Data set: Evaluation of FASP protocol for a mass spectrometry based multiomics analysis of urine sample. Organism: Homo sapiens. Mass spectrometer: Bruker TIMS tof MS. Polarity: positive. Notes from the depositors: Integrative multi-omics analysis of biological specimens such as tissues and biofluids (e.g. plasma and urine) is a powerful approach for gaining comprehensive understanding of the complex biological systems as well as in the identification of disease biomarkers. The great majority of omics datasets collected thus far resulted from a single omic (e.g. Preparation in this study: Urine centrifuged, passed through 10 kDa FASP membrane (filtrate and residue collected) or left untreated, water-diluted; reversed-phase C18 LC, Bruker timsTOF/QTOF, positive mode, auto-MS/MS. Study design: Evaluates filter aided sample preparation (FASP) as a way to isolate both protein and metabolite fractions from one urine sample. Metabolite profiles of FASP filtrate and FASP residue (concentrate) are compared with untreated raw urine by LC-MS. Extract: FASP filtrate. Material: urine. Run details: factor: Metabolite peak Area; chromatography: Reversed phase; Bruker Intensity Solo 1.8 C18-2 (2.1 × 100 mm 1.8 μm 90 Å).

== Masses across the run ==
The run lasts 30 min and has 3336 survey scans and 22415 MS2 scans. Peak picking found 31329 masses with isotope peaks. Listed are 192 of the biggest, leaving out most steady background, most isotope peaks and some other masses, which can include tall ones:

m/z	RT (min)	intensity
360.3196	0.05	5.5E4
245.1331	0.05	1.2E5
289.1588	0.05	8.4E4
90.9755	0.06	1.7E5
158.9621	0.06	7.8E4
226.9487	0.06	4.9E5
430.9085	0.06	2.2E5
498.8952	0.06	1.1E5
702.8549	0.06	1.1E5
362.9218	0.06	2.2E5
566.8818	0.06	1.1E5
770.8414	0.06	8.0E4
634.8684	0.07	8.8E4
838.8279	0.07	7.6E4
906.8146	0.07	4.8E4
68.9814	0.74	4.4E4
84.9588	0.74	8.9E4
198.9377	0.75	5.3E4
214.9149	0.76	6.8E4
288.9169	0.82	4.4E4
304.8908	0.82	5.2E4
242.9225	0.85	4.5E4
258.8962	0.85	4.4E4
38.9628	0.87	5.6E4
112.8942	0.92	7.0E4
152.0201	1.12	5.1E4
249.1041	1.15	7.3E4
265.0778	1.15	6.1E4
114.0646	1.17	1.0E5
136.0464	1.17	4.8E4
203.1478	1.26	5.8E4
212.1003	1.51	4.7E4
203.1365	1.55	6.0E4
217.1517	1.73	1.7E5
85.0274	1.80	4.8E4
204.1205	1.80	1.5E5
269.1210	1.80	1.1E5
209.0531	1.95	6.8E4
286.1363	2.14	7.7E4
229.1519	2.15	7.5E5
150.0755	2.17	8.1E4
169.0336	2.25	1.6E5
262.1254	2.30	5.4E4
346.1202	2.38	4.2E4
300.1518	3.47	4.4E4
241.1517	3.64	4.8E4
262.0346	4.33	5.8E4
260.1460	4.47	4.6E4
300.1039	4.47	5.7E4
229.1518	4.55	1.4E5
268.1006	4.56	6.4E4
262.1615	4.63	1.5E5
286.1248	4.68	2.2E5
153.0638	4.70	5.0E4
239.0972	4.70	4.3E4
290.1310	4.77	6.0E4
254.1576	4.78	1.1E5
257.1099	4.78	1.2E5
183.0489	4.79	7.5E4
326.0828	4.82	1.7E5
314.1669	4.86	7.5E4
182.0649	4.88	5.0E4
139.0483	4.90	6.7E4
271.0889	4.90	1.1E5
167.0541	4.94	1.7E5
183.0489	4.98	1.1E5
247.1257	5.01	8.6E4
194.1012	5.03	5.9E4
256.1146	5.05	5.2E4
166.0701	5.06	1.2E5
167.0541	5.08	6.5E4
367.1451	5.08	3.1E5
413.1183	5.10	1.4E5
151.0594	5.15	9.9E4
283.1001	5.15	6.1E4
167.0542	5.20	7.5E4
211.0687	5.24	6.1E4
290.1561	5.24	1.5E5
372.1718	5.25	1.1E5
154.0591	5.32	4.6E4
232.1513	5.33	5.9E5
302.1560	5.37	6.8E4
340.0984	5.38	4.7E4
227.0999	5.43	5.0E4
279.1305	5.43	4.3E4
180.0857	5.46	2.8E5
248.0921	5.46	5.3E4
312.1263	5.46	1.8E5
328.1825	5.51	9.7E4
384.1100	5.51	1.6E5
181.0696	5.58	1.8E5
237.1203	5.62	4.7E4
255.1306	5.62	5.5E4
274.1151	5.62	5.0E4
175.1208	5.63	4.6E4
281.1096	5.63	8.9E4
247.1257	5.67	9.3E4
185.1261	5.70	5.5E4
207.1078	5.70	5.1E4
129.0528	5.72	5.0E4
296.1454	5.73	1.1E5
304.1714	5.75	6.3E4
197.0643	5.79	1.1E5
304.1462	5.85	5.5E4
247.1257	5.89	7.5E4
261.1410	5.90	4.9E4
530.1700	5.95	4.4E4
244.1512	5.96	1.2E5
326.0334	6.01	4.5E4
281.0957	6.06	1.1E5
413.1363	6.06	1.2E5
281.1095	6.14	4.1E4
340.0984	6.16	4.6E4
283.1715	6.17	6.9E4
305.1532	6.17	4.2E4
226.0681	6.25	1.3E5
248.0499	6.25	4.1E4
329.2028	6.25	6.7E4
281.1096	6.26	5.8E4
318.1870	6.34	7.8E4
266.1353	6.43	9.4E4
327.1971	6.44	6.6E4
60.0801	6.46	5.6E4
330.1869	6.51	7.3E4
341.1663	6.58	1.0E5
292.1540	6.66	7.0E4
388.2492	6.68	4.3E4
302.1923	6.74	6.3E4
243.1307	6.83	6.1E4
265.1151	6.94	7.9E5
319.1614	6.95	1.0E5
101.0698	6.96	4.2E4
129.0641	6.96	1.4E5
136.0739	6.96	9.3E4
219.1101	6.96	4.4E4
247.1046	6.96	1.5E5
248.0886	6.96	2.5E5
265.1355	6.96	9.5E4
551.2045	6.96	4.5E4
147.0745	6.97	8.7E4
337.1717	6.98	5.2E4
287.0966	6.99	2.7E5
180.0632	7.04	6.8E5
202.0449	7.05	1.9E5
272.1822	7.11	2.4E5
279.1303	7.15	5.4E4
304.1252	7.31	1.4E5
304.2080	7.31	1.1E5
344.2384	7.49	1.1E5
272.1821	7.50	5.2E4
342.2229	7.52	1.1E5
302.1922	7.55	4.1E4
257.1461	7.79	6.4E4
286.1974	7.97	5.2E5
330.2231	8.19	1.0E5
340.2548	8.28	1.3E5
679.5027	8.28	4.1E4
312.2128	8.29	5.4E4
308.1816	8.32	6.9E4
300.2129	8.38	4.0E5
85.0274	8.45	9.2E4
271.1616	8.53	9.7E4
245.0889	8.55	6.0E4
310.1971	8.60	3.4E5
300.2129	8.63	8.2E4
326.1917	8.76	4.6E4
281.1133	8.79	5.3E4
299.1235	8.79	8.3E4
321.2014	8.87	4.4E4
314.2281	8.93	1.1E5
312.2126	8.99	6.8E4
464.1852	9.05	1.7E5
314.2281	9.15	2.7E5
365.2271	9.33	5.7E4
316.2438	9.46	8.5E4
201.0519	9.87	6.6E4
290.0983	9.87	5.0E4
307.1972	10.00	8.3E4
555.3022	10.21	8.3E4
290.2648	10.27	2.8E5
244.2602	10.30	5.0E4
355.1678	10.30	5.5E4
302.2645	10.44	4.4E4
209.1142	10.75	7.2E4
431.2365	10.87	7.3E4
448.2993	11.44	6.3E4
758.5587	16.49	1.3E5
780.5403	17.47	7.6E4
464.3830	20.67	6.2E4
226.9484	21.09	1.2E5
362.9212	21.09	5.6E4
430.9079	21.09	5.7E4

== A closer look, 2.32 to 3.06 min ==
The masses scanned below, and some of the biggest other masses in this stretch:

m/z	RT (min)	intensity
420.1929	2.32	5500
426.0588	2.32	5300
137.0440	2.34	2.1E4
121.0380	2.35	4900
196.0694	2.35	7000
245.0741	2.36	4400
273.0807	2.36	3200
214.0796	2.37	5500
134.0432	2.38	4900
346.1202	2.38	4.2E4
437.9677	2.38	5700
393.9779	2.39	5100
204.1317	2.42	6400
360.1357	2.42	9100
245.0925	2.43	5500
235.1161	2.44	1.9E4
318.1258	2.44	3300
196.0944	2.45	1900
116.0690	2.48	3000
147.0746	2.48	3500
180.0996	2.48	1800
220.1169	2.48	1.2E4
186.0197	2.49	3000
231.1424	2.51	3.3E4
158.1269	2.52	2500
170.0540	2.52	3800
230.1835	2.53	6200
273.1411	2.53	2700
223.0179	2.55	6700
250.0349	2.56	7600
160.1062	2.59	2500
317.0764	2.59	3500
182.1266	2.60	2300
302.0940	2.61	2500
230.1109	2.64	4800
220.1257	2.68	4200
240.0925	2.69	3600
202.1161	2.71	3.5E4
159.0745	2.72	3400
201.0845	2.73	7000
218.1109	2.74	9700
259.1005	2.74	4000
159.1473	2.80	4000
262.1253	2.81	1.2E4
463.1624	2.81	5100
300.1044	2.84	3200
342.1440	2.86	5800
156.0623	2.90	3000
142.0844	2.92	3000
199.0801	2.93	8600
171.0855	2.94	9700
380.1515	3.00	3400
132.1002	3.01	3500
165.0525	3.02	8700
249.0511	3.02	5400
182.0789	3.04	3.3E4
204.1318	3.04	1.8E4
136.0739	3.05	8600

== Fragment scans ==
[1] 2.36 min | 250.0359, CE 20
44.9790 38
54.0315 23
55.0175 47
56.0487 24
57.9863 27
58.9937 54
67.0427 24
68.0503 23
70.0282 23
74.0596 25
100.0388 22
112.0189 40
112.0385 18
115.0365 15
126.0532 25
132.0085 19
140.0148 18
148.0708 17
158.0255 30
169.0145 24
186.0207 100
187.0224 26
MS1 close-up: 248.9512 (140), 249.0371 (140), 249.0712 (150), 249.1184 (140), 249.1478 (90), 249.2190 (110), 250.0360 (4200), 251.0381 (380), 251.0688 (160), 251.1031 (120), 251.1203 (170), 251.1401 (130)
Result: Ion formula probably C8H12NO6S+.
Peaks: 44.9790 CHS+ | 55.0175 C3H3O+ | 56.0487 C3H6N+ | 58.9937 C2H3S+ | 68.0503 C4H6N+ | 70.0282 C3H4NO+ | 74.0596 C3H8NO+ | 100.0388 C4H6NO2+ | 112.0385 C5H6NO2+ | 126.0532 C6H8NO2+ | 140.0148 C6H6NOS+ | 158.0255 C6H8NO2S+ | 169.0145 C4H9O5S+ | 186.0207 C7H8NO3S+

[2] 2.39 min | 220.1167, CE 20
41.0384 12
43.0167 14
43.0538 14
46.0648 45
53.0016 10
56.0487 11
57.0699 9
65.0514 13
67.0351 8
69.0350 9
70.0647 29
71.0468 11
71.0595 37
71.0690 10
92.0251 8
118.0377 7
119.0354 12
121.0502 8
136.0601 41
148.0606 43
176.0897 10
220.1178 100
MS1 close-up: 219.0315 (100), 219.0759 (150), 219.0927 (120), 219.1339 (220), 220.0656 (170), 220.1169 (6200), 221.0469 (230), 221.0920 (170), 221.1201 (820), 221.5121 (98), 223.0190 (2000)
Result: Fragments with one fitting formula: 71.0595 C3H7N2+, 70.0647 C4H8N+, 57.0699 C4H9+, 56.0487 C3H6N+, 46.0648 C2H8N+, 43.0538 C3H7+, 43.0167 C2H3O+, 41.0384 C3H5+. Candidate ion formulas, none certain: C9H18NO5+, score 0.42. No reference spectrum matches.

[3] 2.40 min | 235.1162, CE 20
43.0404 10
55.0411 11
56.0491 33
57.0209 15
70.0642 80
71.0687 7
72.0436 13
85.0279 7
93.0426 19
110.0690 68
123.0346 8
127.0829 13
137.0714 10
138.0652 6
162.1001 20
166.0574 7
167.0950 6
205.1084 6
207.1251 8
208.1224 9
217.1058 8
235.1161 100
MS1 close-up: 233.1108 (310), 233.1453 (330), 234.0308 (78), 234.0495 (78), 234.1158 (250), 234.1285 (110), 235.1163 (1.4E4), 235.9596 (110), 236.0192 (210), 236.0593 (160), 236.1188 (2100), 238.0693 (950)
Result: [M+H]+ of C11H14N4O2; best candidate, uncertain: Cyclo(his-pro), O=C1C(Cc2cnc[nH]2)N=C(O)C2CCCN12. Class: Carboxylic acids and derivatives.
Candidates for C11H14N4O2 [M+H]+, with the chance of each: Cyclo(his-pro), O=C1C(Cc2cnc[nH]2)N=C(O)C2CCCN12, p=61% | none of these, p=39%
Peaks: 56.0491 C3H6N+ | 70.0642 C4H8N+ | 72.0436 C3H6NO+ | 85.0279 C4H5O2+ | 93.0426 C5H5N2+ | 110.0690 C5H8N3+ | 137.0714 C7H9N2O+ | 138.0652 C6H8N3O+ | 162.1001 C9H12N3+ | 205.1084 C10H13N4O+ | 207.1251 C10H15N4O+ | 217.1058 C11H13N4O+ | 235.1161 C11H15N4O2+ (precursor)

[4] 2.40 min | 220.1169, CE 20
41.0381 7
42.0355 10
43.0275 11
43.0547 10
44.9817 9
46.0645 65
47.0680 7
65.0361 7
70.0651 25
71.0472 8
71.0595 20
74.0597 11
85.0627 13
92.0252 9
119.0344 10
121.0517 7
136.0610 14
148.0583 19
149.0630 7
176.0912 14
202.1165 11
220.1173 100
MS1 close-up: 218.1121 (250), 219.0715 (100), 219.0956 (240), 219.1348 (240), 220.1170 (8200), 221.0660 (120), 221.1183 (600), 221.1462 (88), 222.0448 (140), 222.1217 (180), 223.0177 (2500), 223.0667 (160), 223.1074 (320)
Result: Ion formula probably C9H18NO5+. A better scan would help confirm this.
Peaks: 41.0381 C3H5+ | 42.0355 C2H4N+ | 43.0547 C3H7+ | 46.0645 C2H8N+ | 70.0651 C4H8N+ | 71.0472 C4H7O+ | 74.0597 C3H8NO+ | 85.0627 C5H9O+ | 119.0344 C4H7O4+ | 136.0610 C4H10NO4+ | 148.0583 C5H10NO4+ | 176.0912 C7H14NO4+ | 220.1173 C9H18NO5+ (precursor)

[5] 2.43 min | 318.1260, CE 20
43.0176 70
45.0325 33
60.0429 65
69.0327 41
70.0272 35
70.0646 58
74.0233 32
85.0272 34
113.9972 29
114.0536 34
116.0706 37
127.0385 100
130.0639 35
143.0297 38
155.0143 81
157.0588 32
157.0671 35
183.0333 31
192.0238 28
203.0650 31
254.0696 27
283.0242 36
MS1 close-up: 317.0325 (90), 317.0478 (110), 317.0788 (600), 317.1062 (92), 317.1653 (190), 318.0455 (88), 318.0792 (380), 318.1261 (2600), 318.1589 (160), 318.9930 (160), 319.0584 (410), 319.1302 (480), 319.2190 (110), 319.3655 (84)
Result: Fragments with one fitting formula: 116.0706 C5H10NO2+, 74.0233 C2H4NO2+, 70.0646 C4H8N+, 70.0272 C3H4NO+, 60.0429 C2H6NO+, 45.0325 C2H5O+, 43.0176 C2H3O+. Formula: undetermined. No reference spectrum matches.

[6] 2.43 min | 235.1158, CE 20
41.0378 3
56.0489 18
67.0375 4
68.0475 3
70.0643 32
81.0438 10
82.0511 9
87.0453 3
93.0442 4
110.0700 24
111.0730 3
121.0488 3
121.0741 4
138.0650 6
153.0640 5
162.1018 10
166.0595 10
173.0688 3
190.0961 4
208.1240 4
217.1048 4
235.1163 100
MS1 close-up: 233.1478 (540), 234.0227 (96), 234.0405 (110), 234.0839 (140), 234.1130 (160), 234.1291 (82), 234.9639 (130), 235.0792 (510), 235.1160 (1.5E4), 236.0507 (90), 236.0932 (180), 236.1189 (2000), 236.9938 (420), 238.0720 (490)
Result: [M+H]+ of C11H14N4O2; best candidate, uncertain: Cyclo(his-pro), O=C1C(Cc2cnc[nH]2)N=C(O)C2CCCN12. Class: Carboxylic acids and derivatives.
Candidates for C11H14N4O2 [M+H]+, with the chance of each: Cyclo(his-pro), O=C1C(Cc2cnc[nH]2)N=C(O)C2CCCN12, p=61% | none of these, p=39%
Peaks: 41.0378 C3H5+ | 56.0489 C3H6N+ | 68.0475 C4H6N+ | 70.0643 C4H8N+ | 81.0438 C4H5N2+ | 87.0453 C4H7O2+ | 93.0442 C5H5N2+ | 110.0700 C5H8N3+ | 121.0488 C5H5N4+ | 121.0741 C7H9N2+ | 138.0650 C6H8N3O+ | 153.0640 C7H9N2O2+ | 162.1018 C9H12N3+ | 166.0595 C7H8N3O2+ | 173.0688 C10H9N2O+ | 190.0961 C10H12N3O+ | 217.1048 C11H13N4O+ | 235.1163 C11H15N4O2+ (precursor)

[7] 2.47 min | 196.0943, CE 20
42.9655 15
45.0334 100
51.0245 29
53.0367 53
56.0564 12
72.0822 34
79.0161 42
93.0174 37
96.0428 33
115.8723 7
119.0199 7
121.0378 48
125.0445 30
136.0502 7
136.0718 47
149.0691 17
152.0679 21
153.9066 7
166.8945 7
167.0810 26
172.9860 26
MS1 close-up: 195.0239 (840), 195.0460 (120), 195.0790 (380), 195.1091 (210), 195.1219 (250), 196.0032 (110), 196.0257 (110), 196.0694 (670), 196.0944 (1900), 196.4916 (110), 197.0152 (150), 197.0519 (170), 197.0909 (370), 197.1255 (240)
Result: Ion formula probably C10H14NO3+. A better scan would help confirm this.
Peaks: 45.0334 C2H5O+ | 51.0245 C4H3+ | 53.0367 C4H5+ | 72.0822 C4H10N+ | 79.0161 C5H3O+ | 96.0428 C5H6NO+

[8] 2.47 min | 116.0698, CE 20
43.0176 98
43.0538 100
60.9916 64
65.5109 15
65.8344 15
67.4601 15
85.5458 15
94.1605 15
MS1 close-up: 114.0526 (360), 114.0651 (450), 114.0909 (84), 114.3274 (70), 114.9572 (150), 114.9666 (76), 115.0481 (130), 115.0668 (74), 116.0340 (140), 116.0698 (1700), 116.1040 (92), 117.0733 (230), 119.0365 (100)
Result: Composition C5H10NO2+; not identified further.
Peaks: 43.0176 C2H3O+ | 43.0538 C3H7+

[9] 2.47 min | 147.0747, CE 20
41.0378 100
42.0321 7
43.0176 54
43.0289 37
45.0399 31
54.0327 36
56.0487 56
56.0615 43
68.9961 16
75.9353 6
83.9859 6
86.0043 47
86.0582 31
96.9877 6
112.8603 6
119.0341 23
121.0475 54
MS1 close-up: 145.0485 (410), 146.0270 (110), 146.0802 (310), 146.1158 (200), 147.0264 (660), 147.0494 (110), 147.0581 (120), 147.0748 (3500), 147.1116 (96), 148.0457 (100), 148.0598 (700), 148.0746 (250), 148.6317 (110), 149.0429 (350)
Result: Ion formula probably C5H11N2O3+. A better scan would help confirm this.
Peaks: 41.0378 C3H5+ | 42.0321 C2H4N+ | 43.0176 C2H3O+ | 54.0327 C3H4N+ | 56.0487 C3H6N+ | 68.9961 C3HO2+ | 86.0582 C4H8NO+

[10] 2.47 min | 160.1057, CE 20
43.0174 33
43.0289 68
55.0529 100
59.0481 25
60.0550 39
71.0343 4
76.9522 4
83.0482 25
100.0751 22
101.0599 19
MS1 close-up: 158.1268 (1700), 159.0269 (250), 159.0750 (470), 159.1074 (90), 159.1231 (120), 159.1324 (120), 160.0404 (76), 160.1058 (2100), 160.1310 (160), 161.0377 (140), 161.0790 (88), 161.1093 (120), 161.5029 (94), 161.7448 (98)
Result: C6H14N3O2+; most likely C6H13N3O2 as [M+H]+. No structure assigned.
Candidates for C6H13N3O2 [M+H]+, with the chance of each: delta-guanidinovaleric acid, N=C(N)NCCCCC(=O)O, p=29% | none of these, p=71%
Peaks: 43.0174 C2H3O+ | 55.0529 C4H7+ | 59.0481 C3H7O+ | 83.0482 C5H7O+ | 100.0751 C5H10NO+ | 101.0599 C5H9O2+

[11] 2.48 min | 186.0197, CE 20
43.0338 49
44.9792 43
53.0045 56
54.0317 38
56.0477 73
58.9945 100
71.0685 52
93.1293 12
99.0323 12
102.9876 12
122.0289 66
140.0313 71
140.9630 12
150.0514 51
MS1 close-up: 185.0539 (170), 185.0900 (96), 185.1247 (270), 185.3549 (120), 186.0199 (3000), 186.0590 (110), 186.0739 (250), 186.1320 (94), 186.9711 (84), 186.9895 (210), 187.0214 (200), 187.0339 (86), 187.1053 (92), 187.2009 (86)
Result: Appears at about the same time as scan 1, whose fragments include this mass, so it may be a piece broken off in the ion source. From this scan alone: Ion formula probably C7H8NO3S+. Possibly formed in the source.

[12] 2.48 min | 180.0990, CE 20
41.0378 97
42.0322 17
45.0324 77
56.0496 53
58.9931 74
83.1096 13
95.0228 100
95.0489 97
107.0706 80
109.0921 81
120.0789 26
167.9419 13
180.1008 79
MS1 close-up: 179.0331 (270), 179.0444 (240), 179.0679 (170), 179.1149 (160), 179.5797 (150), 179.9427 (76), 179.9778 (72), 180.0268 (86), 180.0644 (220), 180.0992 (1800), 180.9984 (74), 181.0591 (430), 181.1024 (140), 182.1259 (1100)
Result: C10H14NO2+; most likely C10H13NO2 as [M+H]+. No structure assigned. A better scan would help confirm this.
Candidates for C10H13NO2 [M+H]+, with the chance of each: Methyl 2-(dimethylamino)benzoate, COC(=O)c1ccccc1N(C)C, p=25% | methyl 4-(dimethylamino)benzoate, COC(=O)c1ccc(N(C)C)cc1, p=4% | none of these, p=71%
Peaks: 41.0378 C3H5+ | 42.0322 C2H4N+ | 45.0324 C2H5O+ | 56.0496 C3H6N+ | 95.0489 C6H7O+ | 120.0789 C8H10N+ | 180.1008 C10H14NO2+ (precursor)

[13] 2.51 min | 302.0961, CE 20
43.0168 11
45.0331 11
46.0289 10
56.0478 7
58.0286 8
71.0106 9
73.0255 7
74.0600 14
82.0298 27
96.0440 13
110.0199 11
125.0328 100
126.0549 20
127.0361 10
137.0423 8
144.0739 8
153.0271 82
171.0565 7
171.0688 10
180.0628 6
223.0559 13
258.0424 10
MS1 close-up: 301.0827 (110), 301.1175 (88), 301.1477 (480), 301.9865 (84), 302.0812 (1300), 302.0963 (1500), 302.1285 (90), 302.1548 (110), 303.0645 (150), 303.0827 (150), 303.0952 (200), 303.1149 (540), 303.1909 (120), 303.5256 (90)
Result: C11H16N3O7+; most likely C11H15N3O7 as [M+H]+. No structure assigned. The spectrum may be mixed.
Candidates for C11H15N3O7 [M+H]+, with the chance of each: 5-Carbamoylmethyl uridine, NC(=O)Cc1cn(C2OC(CO)C(O)C2O)c(=O)[nH]c1=O, p=29% | O=CNCc1cn(C2OC(CO)C(O)C2O)c(=O)[nH]c1=O, p=28% | none of these, p=43%
Peaks: 43.0168 C2H3O+ | 45.0331 C2H5O+ | 46.0289 CH4NO+ | 56.0478 C3H6N+ | 58.0286 C2H4NO+ | 74.0600 C3H8NO+ | 82.0298 C4H4NO+ | 96.0440 C5H6NO+ | 125.0328 C5H5N2O2+ | 126.0549 C6H8NO2+ | 153.0271 C6H5N2O3+ | 180.0628 C9H10NO3+ | 223.0559 C6H11N2O7+

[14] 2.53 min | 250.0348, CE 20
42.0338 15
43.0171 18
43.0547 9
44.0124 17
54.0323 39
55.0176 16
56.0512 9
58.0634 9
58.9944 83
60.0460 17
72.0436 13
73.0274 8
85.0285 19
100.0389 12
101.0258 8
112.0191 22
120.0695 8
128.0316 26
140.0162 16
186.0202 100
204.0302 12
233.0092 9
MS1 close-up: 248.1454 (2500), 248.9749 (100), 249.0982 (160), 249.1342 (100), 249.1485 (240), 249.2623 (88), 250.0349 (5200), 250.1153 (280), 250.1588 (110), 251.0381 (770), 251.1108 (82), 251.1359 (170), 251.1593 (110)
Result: Ion formula probably C8H12NO6S+. Class: Carboxylic acids and derivatives. A better scan would help confirm this.
Peaks: 42.0338 C2H4N+ | 43.0171 C2H3O+ | 43.0547 C3H7+ | 44.0124 CH2NO+ | 54.0323 C3H4N+ | 55.0176 C3H3O+ | 58.0634 C3H8N+ | 58.9944 C2H3S+ | 60.0460 C2H6NO+ | 72.0436 C3H6NO+ | 73.0274 C3H5O2+ | 85.0285 C4H5O2+ | 100.0389 C4H6NO2+ | 140.0162 C6H6NOS+ | 186.0202 C7H8NO3S+ | 204.0302 C7H10NO4S+ | 233.0092 C8H9O6S+

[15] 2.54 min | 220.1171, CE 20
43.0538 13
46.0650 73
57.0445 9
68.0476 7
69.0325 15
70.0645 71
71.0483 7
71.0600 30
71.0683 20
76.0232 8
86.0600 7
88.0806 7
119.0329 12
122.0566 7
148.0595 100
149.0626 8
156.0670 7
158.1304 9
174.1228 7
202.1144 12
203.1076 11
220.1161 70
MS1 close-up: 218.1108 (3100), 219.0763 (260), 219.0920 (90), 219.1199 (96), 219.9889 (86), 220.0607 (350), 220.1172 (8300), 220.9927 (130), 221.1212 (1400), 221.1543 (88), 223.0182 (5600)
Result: Ion formula probably C9H18NO5+. A better scan would help confirm this.
Peaks: 43.0538 C3H7+ | 46.0650 C2H8N+ | 68.0476 C4H6N+ | 69.0325 C4H5O+ | 70.0645 C4H8N+ | 71.0483 C4H7O+ | 86.0600 C4H8NO+ | 119.0329 C4H7O4+ | 148.0595 C5H10NO4+ | 220.1161 C9H18NO5+ (precursor)

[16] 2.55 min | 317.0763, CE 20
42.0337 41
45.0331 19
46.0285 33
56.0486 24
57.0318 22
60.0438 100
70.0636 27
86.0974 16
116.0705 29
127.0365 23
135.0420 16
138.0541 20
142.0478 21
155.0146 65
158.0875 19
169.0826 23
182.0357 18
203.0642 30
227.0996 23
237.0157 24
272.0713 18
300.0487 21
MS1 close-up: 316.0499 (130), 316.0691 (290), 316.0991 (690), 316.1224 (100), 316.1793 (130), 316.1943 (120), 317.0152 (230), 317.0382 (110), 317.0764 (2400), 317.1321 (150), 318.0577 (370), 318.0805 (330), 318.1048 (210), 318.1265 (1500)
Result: Mass differences fit NH3 to 300.0487. Fragments with one fitting formula: 116.0705 C5H10NO2+, 86.0974 C5H12N+, 70.0636 C4H8N+, 60.0438 C2H6NO+, 57.0318 C3H5O+, 56.0486 C3H6N+, 45.0331 C2H5O+, 42.0337 C2H4N+. Candidate ion formulas, none certain: C12H17N2O6S+, score 0.34. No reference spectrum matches.

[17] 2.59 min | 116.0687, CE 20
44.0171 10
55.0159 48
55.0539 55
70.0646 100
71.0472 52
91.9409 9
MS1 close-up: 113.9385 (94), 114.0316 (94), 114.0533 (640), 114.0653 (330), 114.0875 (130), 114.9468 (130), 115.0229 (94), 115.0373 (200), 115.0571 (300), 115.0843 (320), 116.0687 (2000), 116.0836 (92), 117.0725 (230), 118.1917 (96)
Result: Ion formula probably C5H10NO2+.
Peaks: 55.0159 C3H3O+ | 55.0539 C4H7+ | 70.0646 C4H8N+ | 71.0472 C4H7O+

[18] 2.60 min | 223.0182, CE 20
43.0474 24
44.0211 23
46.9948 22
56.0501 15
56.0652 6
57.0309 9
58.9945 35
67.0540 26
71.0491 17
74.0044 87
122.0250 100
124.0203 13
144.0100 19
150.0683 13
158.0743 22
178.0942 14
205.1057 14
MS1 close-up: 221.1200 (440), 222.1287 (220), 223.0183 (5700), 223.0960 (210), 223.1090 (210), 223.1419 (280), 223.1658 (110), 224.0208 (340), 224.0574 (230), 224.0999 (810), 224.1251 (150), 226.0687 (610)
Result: Candidate ion formulas, none certain: C6H11N2O3S2+, score 0.23. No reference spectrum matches.

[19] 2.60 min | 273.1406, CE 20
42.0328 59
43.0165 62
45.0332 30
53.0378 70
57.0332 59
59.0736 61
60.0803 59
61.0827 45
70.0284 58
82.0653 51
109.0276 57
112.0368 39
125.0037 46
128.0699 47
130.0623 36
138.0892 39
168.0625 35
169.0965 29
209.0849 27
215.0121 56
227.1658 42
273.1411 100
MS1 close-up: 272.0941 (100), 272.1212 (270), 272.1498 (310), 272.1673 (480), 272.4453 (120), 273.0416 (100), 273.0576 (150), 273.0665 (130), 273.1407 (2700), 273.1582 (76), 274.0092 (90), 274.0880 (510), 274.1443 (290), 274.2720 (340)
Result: Fragments with one fitting formula: 82.0653 C5H8N+, 70.0284 C3H4NO+, 60.0803 C3H10N+, 57.0332 C3H5O+, 45.0332 C2H5O+, 43.0165 C2H3O+, 42.0328 C2H4N+. Formula: undetermined. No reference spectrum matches.

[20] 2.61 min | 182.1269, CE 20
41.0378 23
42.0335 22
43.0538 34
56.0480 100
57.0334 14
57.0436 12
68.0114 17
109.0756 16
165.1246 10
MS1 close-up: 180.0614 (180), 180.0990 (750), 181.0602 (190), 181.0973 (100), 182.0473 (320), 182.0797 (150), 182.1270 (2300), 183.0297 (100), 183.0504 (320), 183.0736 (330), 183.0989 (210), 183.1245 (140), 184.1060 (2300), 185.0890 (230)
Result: Candidate ion formulas, none certain: C9H16N3O+, score 0.58. Under C9H16N3O+: peaks explained: 109.0756 C6H9N2+, 68.0114 C3H2NO+, 57.0436 C2H5N2+, 57.0334 C3H5O+, 56.0480 C3H6N+, 43.0538 C3H7+, 42.0335 C2H4N+, 41.0378 C3H5+. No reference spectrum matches.

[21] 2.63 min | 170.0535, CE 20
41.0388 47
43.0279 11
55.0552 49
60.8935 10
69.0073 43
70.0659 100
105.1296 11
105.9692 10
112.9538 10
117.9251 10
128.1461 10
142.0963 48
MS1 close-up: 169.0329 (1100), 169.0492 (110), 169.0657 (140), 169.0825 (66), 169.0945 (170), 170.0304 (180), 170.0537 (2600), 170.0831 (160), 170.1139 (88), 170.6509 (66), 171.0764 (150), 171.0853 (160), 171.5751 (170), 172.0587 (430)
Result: Fragments with one fitting formula: 69.0073 C2HN2O+. Formula: undetermined. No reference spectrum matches.

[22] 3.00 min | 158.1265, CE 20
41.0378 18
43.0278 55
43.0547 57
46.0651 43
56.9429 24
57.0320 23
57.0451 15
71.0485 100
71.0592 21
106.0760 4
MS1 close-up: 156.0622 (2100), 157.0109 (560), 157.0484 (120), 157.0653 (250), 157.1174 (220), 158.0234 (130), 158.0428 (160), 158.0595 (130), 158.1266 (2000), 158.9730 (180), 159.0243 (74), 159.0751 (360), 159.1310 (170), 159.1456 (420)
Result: Ion formula probably C7H16N3O+. A better scan would help confirm this.
Peaks: 41.0378 C3H5+ | 43.0547 C3H7+ | 46.0651 C2H8N+ | 57.0451 C2H5N2+ | 71.0485 C4H7O+ | 71.0592 C3H7N2+

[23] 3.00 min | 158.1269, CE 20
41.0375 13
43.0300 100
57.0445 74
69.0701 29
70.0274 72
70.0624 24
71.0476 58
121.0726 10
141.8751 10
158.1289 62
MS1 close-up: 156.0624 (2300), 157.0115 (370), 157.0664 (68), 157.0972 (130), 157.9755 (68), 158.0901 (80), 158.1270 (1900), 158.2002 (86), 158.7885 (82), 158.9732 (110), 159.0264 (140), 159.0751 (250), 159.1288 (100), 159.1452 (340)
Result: Composition C7H16N3O+; not identified further. A better scan would help confirm this.
Peaks: 41.0375 C3H5+ | 57.0445 C2H5N2+ | 69.0701 C5H9+ | 70.0274 C3H4NO+ | 158.1289 C7H16N3O+ (precursor)

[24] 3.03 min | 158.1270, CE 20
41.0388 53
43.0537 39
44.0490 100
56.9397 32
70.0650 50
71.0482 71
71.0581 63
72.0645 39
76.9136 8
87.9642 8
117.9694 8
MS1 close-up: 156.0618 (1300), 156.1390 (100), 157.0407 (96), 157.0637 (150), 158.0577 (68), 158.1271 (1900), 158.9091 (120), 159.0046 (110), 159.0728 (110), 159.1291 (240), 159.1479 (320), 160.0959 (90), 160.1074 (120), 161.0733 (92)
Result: Composition C7H16N3O+; not identified further. A better scan would help confirm this.
Peaks: 41.0388 C3H5+ | 43.0537 C3H7+ | 44.0490 C2H6N+ | 70.0650 C4H8N+ | 71.0482 C4H7O+

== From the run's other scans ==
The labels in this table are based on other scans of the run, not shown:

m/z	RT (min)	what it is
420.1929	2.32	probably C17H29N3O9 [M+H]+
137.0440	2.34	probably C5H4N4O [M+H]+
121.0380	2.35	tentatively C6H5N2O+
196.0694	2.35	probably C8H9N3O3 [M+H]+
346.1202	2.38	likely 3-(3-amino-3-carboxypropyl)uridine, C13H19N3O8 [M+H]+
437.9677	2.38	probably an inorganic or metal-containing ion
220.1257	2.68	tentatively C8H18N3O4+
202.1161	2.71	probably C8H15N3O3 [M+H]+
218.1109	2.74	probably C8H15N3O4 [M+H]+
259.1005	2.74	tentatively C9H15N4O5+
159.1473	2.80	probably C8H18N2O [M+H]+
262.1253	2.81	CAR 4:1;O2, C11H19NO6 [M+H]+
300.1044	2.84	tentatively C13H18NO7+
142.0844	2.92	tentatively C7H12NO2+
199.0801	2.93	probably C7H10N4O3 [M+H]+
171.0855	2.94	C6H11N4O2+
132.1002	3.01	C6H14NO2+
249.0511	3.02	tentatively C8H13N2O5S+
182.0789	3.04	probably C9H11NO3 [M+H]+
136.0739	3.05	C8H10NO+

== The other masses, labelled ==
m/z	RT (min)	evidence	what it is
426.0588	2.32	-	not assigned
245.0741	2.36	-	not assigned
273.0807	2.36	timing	probably [2M+H]+ of the molecule that gives 137.0440 (C5H4N4O)
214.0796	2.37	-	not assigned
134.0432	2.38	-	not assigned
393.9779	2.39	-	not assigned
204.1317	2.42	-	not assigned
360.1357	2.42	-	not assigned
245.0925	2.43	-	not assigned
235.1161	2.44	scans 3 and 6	tentatively Cyclo(his-pro), C11H14N4O2 [M+H]+
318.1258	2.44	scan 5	not assigned
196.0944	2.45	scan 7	tentatively C10H14NO3+
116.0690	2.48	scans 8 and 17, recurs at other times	C5H10NO2+ (perhaps background, or a peak's tail)
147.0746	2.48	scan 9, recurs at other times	tentatively C5H11N2O3+ (perhaps background, or a peak's tail)
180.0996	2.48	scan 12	probably C10H13NO2 [M+H]+
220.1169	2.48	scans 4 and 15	tentatively C9H18NO5+
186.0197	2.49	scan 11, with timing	C7H8NO3S+, probably an in-source fragment of the molecule that gives 250.0349 (tentatively C8H12NO6S+)
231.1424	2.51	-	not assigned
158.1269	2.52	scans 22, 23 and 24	tentatively C7H16N3O+
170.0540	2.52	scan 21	not assigned
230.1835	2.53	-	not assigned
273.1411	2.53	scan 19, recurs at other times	not assigned (perhaps background, or a peak's tail)
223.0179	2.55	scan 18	not assigned
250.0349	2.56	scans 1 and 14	tentatively C8H12NO6S+
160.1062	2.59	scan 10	probably C6H13N3O2 [M+H]+
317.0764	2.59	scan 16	not assigned
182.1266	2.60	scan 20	not assigned
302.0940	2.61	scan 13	probably C11H15N3O7 [M+H]+ (the spectrum may be mixed)
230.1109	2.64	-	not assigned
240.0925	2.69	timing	probably [M+Na]+ of the molecule that gives 218.1109 (C8H15N3O4)
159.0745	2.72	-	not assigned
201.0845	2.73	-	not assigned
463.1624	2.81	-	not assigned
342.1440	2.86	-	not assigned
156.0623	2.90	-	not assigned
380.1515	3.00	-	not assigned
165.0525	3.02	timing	probably [M+H-NH3]+ of the molecule that gives 182.0789 (C9H11NO3)
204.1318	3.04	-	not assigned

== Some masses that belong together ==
- At 2.34 min, 2 masses probably come from one molecule, C5H4N4O: 137.0440 [M+H]+ and 273.0807 [2M+H]+.
- At 2.74 min, 2 masses probably come from one molecule, C8H15N3O4: 218.1109 [M+H]+ and 240.0925 [M+Na]+.
- At 3.04 min, 2 masses probably come from one molecule, C9H11NO3: 182.0789 [M+H]+ and 165.0525 [M+H-NH3]+.